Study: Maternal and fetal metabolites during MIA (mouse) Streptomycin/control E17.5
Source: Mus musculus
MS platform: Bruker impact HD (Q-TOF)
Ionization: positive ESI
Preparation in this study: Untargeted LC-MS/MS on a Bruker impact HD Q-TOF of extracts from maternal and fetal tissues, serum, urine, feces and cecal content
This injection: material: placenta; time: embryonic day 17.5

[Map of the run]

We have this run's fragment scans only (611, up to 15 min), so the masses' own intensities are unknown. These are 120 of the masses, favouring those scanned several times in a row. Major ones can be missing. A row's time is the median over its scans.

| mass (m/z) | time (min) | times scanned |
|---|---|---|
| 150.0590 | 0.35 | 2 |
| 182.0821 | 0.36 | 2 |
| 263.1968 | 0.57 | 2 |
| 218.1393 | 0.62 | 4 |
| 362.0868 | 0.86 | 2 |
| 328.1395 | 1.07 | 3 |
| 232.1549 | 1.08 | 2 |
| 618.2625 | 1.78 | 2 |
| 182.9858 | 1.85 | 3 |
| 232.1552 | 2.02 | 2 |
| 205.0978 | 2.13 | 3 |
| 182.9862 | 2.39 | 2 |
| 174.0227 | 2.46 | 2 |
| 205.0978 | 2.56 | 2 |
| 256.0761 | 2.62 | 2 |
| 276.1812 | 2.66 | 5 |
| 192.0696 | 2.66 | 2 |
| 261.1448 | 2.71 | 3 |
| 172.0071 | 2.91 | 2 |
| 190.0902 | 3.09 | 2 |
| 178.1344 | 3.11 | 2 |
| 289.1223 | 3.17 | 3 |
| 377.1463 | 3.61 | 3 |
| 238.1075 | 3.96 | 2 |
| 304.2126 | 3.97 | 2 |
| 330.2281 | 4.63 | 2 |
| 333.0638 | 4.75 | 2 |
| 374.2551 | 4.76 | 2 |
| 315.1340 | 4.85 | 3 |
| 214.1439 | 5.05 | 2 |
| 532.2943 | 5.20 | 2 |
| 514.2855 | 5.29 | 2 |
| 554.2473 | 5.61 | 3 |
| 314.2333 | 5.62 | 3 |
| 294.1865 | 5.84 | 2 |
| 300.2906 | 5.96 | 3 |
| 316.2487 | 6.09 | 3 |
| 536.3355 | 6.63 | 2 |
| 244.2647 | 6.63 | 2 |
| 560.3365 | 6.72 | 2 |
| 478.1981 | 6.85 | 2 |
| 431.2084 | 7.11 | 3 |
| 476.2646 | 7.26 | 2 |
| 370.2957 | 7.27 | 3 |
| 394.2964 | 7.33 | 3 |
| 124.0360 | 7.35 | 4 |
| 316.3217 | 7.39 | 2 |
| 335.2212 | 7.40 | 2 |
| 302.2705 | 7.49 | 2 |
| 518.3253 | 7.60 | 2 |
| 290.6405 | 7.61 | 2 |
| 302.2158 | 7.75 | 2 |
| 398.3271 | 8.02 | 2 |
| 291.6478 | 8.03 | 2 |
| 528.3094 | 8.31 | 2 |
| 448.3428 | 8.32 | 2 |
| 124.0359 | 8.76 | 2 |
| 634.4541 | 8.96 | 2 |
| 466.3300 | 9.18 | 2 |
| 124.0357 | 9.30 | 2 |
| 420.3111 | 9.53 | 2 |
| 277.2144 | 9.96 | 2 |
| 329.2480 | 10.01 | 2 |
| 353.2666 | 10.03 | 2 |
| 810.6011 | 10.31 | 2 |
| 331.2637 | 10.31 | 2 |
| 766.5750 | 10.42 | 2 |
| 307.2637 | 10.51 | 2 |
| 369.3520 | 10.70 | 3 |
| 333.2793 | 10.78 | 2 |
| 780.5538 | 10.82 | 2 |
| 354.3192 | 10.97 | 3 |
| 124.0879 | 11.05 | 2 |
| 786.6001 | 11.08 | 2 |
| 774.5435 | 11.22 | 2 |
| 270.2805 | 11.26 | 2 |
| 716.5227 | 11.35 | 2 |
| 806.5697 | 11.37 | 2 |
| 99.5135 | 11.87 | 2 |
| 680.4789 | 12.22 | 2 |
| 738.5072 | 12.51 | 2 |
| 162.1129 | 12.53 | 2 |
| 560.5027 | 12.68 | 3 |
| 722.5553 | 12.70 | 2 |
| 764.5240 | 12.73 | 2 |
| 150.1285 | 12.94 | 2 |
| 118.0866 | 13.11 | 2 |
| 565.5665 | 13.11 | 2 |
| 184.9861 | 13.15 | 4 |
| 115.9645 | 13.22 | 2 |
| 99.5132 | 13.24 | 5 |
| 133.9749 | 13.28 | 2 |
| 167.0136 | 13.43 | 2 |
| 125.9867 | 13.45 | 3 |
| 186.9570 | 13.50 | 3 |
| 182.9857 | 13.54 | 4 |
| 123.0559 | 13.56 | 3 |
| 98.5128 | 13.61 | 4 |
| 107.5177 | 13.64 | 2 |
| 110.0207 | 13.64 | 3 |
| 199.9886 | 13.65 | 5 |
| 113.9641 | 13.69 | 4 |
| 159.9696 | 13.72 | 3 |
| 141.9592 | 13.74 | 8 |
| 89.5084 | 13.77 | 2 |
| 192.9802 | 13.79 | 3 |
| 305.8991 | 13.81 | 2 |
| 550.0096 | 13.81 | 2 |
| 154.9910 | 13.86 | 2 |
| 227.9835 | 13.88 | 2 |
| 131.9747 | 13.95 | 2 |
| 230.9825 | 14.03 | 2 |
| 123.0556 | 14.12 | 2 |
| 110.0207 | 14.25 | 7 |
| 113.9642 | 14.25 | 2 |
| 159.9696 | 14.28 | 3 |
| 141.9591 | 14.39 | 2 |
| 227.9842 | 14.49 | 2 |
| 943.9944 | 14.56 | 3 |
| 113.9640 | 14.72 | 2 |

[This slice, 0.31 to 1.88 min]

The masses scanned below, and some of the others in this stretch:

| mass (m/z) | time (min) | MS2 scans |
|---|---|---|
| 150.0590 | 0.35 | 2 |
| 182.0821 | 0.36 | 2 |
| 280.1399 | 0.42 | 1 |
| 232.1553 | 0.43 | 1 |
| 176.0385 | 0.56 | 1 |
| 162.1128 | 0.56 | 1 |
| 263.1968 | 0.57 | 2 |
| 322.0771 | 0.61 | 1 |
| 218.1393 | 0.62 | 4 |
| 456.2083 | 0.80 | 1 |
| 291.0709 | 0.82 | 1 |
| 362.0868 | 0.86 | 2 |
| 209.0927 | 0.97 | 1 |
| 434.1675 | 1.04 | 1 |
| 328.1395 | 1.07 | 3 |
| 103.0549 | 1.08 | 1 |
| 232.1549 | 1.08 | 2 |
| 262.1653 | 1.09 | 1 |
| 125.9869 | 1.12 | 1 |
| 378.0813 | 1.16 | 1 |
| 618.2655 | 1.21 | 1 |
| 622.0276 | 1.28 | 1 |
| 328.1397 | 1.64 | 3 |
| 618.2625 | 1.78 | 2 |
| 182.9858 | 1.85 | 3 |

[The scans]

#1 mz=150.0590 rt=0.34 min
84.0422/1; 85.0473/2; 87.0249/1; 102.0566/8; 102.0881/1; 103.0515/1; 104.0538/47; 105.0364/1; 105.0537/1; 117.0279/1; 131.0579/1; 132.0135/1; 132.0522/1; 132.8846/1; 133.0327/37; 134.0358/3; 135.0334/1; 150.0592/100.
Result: Mass differences fit NH3 to 133.0327, CH2O2 to 104.0538, CH4S to 102.0566. [M+H]+ of C5H11NO2S, probably Methionine, CSCCC(N)C(=O)O. Class: Carboxylic acids and derivatives. A better scan would help confirm this.
Candidates for C5H11NO2S [M+H]+, with the chance of each:
  Methionine, CSCCC(N)C(=O)O: 0.84
  other: 0.16

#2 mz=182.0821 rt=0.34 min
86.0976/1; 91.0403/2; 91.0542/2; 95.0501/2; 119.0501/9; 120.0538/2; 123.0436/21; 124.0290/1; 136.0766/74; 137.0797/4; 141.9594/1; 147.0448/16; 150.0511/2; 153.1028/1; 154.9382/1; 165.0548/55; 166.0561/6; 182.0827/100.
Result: Fragments: 165.0548 C9H9O3+, 136.0766 C8H10NO+. [M+H]+ of Tyrosine (C9H11NO3); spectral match. NC(Cc1ccc(O)cc1)C(=O)O Stereochemistry is not determined. Compound class: Organic acids and derivatives > Carboxylic acids and derivatives.

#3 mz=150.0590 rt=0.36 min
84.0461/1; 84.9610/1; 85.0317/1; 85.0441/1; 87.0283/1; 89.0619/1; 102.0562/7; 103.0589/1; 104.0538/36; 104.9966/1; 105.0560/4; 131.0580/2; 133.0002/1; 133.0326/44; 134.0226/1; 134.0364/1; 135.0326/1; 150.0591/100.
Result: Assigned product ions: 133.0326 C5H9O2S+, 104.0538 C4H10NS+, 102.0562 C4H8NO2+. C5H11NO2S, seen as [M+H]+; assigned to Methionine, CSCCC(N)C(=O)O.
Candidates for C5H11NO2S [M+H]+, with the chance of each:
  Methionine, CSCCC(N)C(=O)O: 0.91
  other: 0.09

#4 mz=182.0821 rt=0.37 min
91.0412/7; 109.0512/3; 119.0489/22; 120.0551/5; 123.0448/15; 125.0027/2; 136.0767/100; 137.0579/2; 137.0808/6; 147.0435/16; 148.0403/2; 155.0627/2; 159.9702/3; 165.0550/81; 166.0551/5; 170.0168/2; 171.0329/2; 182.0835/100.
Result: [M+H]+ of Tyrosine (C9H11NO3); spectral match. c1(O)ccc(CC(N)C(=O)O)cc1. (Organic acids and derivatives / Carboxylic acids and derivatives)

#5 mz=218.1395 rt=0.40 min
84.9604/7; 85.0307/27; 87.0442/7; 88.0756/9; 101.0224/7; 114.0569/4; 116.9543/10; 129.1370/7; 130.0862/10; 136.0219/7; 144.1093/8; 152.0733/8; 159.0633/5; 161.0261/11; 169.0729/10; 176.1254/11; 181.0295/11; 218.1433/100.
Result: Small ions: 88.0756 C4H10NO+, 87.0442 C4H7O2+.

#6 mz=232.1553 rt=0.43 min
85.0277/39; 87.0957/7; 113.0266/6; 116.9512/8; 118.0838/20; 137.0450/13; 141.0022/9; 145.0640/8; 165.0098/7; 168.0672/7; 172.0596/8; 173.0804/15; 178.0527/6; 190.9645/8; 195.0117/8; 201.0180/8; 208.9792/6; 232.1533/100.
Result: Lipid: CAR 4:0 (C11H21NO4, [M+H]+).

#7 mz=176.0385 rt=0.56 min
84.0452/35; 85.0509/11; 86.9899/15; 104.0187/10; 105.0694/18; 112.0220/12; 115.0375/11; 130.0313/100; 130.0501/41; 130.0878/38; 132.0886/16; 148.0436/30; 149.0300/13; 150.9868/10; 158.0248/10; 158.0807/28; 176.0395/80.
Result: Mass differences fit CO to 148.0436, CH2O2 + H2O to 112.0220. Tentative composition C6H10NO3S+. This spectrum alone may not be enough to confirm it.

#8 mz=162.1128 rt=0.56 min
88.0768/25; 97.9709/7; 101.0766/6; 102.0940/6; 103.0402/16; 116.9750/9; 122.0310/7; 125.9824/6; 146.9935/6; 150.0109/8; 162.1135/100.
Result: Mass differences fit C3H9N to 103.0402. Fragment formulas: 103.0402 C4H7O3+, 88.0768 C4H10NO+. Composition C7H16NO3+; not identified further.

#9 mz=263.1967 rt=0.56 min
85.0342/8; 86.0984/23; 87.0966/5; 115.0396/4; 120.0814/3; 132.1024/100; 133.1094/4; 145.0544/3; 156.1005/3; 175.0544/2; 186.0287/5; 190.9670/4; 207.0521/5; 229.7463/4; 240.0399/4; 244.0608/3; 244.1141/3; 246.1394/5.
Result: Composition C12H27N2O4+; not identified further.

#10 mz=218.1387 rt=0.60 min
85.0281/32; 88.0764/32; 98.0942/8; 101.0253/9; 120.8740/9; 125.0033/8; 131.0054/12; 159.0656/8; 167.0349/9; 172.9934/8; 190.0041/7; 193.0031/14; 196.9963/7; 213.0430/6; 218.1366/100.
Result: Mass differences fit C3H9N to 159.0656. Small ions: 88.0764 C4H10NO+, 85.0281 C4H5O2+.

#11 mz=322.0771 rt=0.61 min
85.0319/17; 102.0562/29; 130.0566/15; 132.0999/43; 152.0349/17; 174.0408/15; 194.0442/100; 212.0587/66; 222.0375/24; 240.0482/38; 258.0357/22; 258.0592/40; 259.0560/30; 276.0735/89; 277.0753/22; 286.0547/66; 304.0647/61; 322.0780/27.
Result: Mass differences fit CH2O2 to 276.0735. Composition C11H16NO10+; not identified further. A better scan would help confirm this.

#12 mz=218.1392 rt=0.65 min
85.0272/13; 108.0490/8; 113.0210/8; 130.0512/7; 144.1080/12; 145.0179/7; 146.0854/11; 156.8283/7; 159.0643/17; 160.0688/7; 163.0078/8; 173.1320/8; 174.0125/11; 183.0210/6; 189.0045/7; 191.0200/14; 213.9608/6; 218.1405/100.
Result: Composition C10H20NO4+; not identified further. A better scan would help confirm this.

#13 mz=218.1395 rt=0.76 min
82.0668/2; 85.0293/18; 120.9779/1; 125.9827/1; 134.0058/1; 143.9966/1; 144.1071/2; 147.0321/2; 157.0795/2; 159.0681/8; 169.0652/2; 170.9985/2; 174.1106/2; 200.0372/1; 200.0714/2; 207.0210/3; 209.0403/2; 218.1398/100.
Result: Composition C10H20NO4+; not identified further.

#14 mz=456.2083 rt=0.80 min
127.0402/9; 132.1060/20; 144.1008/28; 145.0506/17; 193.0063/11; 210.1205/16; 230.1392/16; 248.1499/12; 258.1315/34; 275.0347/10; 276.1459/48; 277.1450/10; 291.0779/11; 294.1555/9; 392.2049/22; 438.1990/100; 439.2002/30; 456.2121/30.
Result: Mass differences fit H2O to 438.1990, C6H12O6 to 276.1459. Assigned product ions: 438.1990 C18H32NO11+, 276.1459 C12H22NO6+, 230.1392 C11H20NO4+, 145.0506 C6H9O4+. Tentative composition C18H34NO12+.
Candidates for C18H33NO12 [M+H]+, with the chance of each:
  CC(C)CC(NCC1(O)OCC(O)C(OC2OC(CO)C(O)C(O)C2O)C1O)C(=O)O: 0.07
  CC(C)CC(NCC1(O)OC(CO)C(OC2OC(CO)C(O)C(O)C2O)C1O)C(=O)O: 0.03
  other: 0.90

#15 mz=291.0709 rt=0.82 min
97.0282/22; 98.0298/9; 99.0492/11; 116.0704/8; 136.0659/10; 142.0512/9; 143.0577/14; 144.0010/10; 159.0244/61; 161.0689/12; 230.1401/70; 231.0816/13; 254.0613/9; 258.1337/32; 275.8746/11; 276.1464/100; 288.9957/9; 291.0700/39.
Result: Tentative composition C10H12N4NaO5+. A better scan would help confirm this. Much of the strong signal is not assigned to this ion.

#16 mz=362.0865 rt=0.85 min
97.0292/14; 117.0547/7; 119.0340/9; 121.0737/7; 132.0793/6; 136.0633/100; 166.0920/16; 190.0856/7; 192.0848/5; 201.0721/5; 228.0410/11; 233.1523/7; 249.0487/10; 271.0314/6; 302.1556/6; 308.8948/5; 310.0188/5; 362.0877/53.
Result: Ion C11H17N5O7P+, likely [M+H]+ of C11H16N5O7P; structure open. A better scan would help confirm this.
Candidates for C11H16N5O7P [M+H]+, with the chance of each:
  COP(=O)(O)OCC1OC(n2cnc3c(N)ncnc32)C(O)C1O: 0.15
  other: 0.85

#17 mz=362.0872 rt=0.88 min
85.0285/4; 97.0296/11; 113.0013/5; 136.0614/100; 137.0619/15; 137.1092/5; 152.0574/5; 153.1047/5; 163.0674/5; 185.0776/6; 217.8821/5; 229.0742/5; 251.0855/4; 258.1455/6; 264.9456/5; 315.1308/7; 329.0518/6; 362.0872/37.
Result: Assigned ions: 229.0742 C9H14N2O3P+, 152.0574 C5H6N5O+, 136.0614 C4H10NO4+, 97.0296 C5H5O2+, 85.0285 C4H5O2+. Ion C11H17N5O7P+, likely [M+H]+ of C11H16N5O7P; structure open.
Candidates for C11H16N5O7P [M+H]+, with the chance of each:
  COP(=O)(O)OCC1OC(n2cnc3c(N)ncnc32)C(O)C1O: 0.16
  other: 0.84

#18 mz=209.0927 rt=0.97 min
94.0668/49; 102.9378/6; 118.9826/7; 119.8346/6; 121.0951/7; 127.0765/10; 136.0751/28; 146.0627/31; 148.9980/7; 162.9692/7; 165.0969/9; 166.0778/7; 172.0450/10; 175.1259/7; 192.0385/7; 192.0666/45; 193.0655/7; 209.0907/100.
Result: Mass differences fit NH3 to 192.0666. Small ions: 127.0765 C7H11O2+.

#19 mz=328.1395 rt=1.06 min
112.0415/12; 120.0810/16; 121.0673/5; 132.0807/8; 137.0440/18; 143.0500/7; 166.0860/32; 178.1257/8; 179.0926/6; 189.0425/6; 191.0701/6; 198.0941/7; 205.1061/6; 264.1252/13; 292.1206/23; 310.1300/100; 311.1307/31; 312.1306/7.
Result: Peaks explained: 310.1300 C15H20NO6+, 292.1206 C15H18NO5+, 120.0810 C8H10N+. Composition C15H22NO7+; not identified further.

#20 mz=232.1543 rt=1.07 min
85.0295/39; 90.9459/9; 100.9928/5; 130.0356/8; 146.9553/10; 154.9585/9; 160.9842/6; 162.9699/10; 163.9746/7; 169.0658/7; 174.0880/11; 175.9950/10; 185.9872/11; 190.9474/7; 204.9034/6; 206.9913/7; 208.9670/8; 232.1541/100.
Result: Tentative composition C11H22NO4+.

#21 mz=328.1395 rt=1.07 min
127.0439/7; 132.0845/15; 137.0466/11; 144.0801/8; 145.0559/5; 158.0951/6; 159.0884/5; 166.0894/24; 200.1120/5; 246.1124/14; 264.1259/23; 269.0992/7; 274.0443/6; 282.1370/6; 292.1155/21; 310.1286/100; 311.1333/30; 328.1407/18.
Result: Mass differences fit H2O to 310.1286. Fragment formulas: 310.1286 C15H20NO6+, 246.1124 C14H16NO3+. Tentatively O=CC(NC(Cc1ccccc1)C(=O)O)C(O)C(O)C(O)CO or a related isomer (C15H21NO7, [M+H]+).

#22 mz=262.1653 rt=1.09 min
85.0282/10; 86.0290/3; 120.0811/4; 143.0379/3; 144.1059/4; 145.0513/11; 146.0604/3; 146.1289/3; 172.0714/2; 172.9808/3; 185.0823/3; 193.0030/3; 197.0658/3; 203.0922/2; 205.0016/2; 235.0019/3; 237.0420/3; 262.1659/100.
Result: Mass differences fit C3H9N to 203.0922. Tentative composition C12H24NO5+. This spectrum alone may not be enough to confirm it.

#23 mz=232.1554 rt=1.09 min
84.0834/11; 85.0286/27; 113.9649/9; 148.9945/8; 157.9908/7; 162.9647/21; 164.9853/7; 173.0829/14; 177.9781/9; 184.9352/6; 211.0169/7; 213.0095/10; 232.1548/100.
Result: Mass differences fit C3H9N to 173.0829. Tentative composition C11H22NO4+.

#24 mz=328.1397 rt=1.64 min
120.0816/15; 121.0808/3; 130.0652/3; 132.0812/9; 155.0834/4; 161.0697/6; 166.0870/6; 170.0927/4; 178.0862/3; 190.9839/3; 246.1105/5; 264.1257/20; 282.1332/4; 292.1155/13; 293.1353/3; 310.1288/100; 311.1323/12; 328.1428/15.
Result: Fragment formulas: 310.1288 C15H20NO6+, 264.1257 C14H18NO4+, 166.0870 C9H12NO2+, 132.0812 C9H10N+, 120.0816 C8H10N+. Ion C15H22NO7+, likely [M+H]+ of C15H21NO7; structure open. Class: Carboxylic acids and derivatives.

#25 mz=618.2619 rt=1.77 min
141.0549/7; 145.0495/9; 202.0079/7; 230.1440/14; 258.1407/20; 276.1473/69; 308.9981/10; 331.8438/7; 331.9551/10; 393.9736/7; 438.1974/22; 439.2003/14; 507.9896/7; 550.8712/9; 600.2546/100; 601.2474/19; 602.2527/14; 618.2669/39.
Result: Mass differences fit H2O to 600.2546, C6H12O6 to 438.1974. Ion C24H44NO17+, likely [M+H]+ of C24H43NO17; structure open. A better scan would help confirm this.

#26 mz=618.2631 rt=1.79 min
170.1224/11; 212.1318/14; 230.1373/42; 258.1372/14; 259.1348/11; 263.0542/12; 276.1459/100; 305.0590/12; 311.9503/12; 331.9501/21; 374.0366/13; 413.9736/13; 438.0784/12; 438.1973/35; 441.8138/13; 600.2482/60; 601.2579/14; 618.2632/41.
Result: Composition C24H44NO17+; not identified further. A better scan would help confirm this.

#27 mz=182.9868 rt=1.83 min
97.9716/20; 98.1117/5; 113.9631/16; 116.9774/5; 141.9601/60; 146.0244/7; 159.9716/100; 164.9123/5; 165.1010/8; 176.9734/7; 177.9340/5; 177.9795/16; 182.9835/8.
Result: Reads as inorganic or metal-containing ion.

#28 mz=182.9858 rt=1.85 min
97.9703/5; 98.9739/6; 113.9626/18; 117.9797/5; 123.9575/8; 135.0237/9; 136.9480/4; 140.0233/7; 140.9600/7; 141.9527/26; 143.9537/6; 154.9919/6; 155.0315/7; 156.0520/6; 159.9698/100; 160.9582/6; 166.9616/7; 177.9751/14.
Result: Reads as inorganic or metal-containing ion. A better scan would help confirm this.

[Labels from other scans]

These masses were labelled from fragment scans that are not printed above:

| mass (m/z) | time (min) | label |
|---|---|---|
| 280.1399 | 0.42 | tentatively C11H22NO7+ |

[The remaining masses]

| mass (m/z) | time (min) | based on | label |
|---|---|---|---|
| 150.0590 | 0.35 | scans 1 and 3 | likely Methionine, C5H11NO2S [M+H]+ |
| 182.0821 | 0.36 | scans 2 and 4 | putatively Tyrosine, C9H11NO3 [M+H]+ |
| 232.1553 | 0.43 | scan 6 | CAR 4:0, C11H21NO4 [M+H]+ |
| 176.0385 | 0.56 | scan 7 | tentatively C6H10NO3S+ |
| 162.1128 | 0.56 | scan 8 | probably C7H16NO3+ |
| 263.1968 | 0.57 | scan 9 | C12H27N2O4+ |
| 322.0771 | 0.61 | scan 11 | probably C11H16NO10+ |
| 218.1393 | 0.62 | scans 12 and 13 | probably C10H20NO4+ |
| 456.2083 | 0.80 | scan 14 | tentatively C18H34NO12+ |
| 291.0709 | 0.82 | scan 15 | tentatively C10H12N4NaO5+ (the spectrum may be mixed) |
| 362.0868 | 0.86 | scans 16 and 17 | probably C11H16N5O7P [M+H]+ |
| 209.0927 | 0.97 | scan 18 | unknown |
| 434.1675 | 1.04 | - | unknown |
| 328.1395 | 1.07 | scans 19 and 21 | tentatively O=CC(NC(Cc1ccccc1)C(=O)O)C(O)C(O)C(O)CO or an isomer, C15H21NO7 [M+H]+ |
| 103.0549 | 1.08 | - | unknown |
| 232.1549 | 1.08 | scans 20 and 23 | tentatively C11H22NO4+ |
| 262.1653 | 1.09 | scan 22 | tentatively C12H24NO5+ |
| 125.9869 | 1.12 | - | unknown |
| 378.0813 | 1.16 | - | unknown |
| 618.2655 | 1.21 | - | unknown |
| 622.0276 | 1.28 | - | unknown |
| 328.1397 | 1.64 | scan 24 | probably C15H21NO7 [M+H]+ |
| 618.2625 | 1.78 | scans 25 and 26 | probably C24H43NO17 [M+H]+ |
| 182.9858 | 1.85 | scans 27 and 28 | probably an inorganic or metal-containing ion |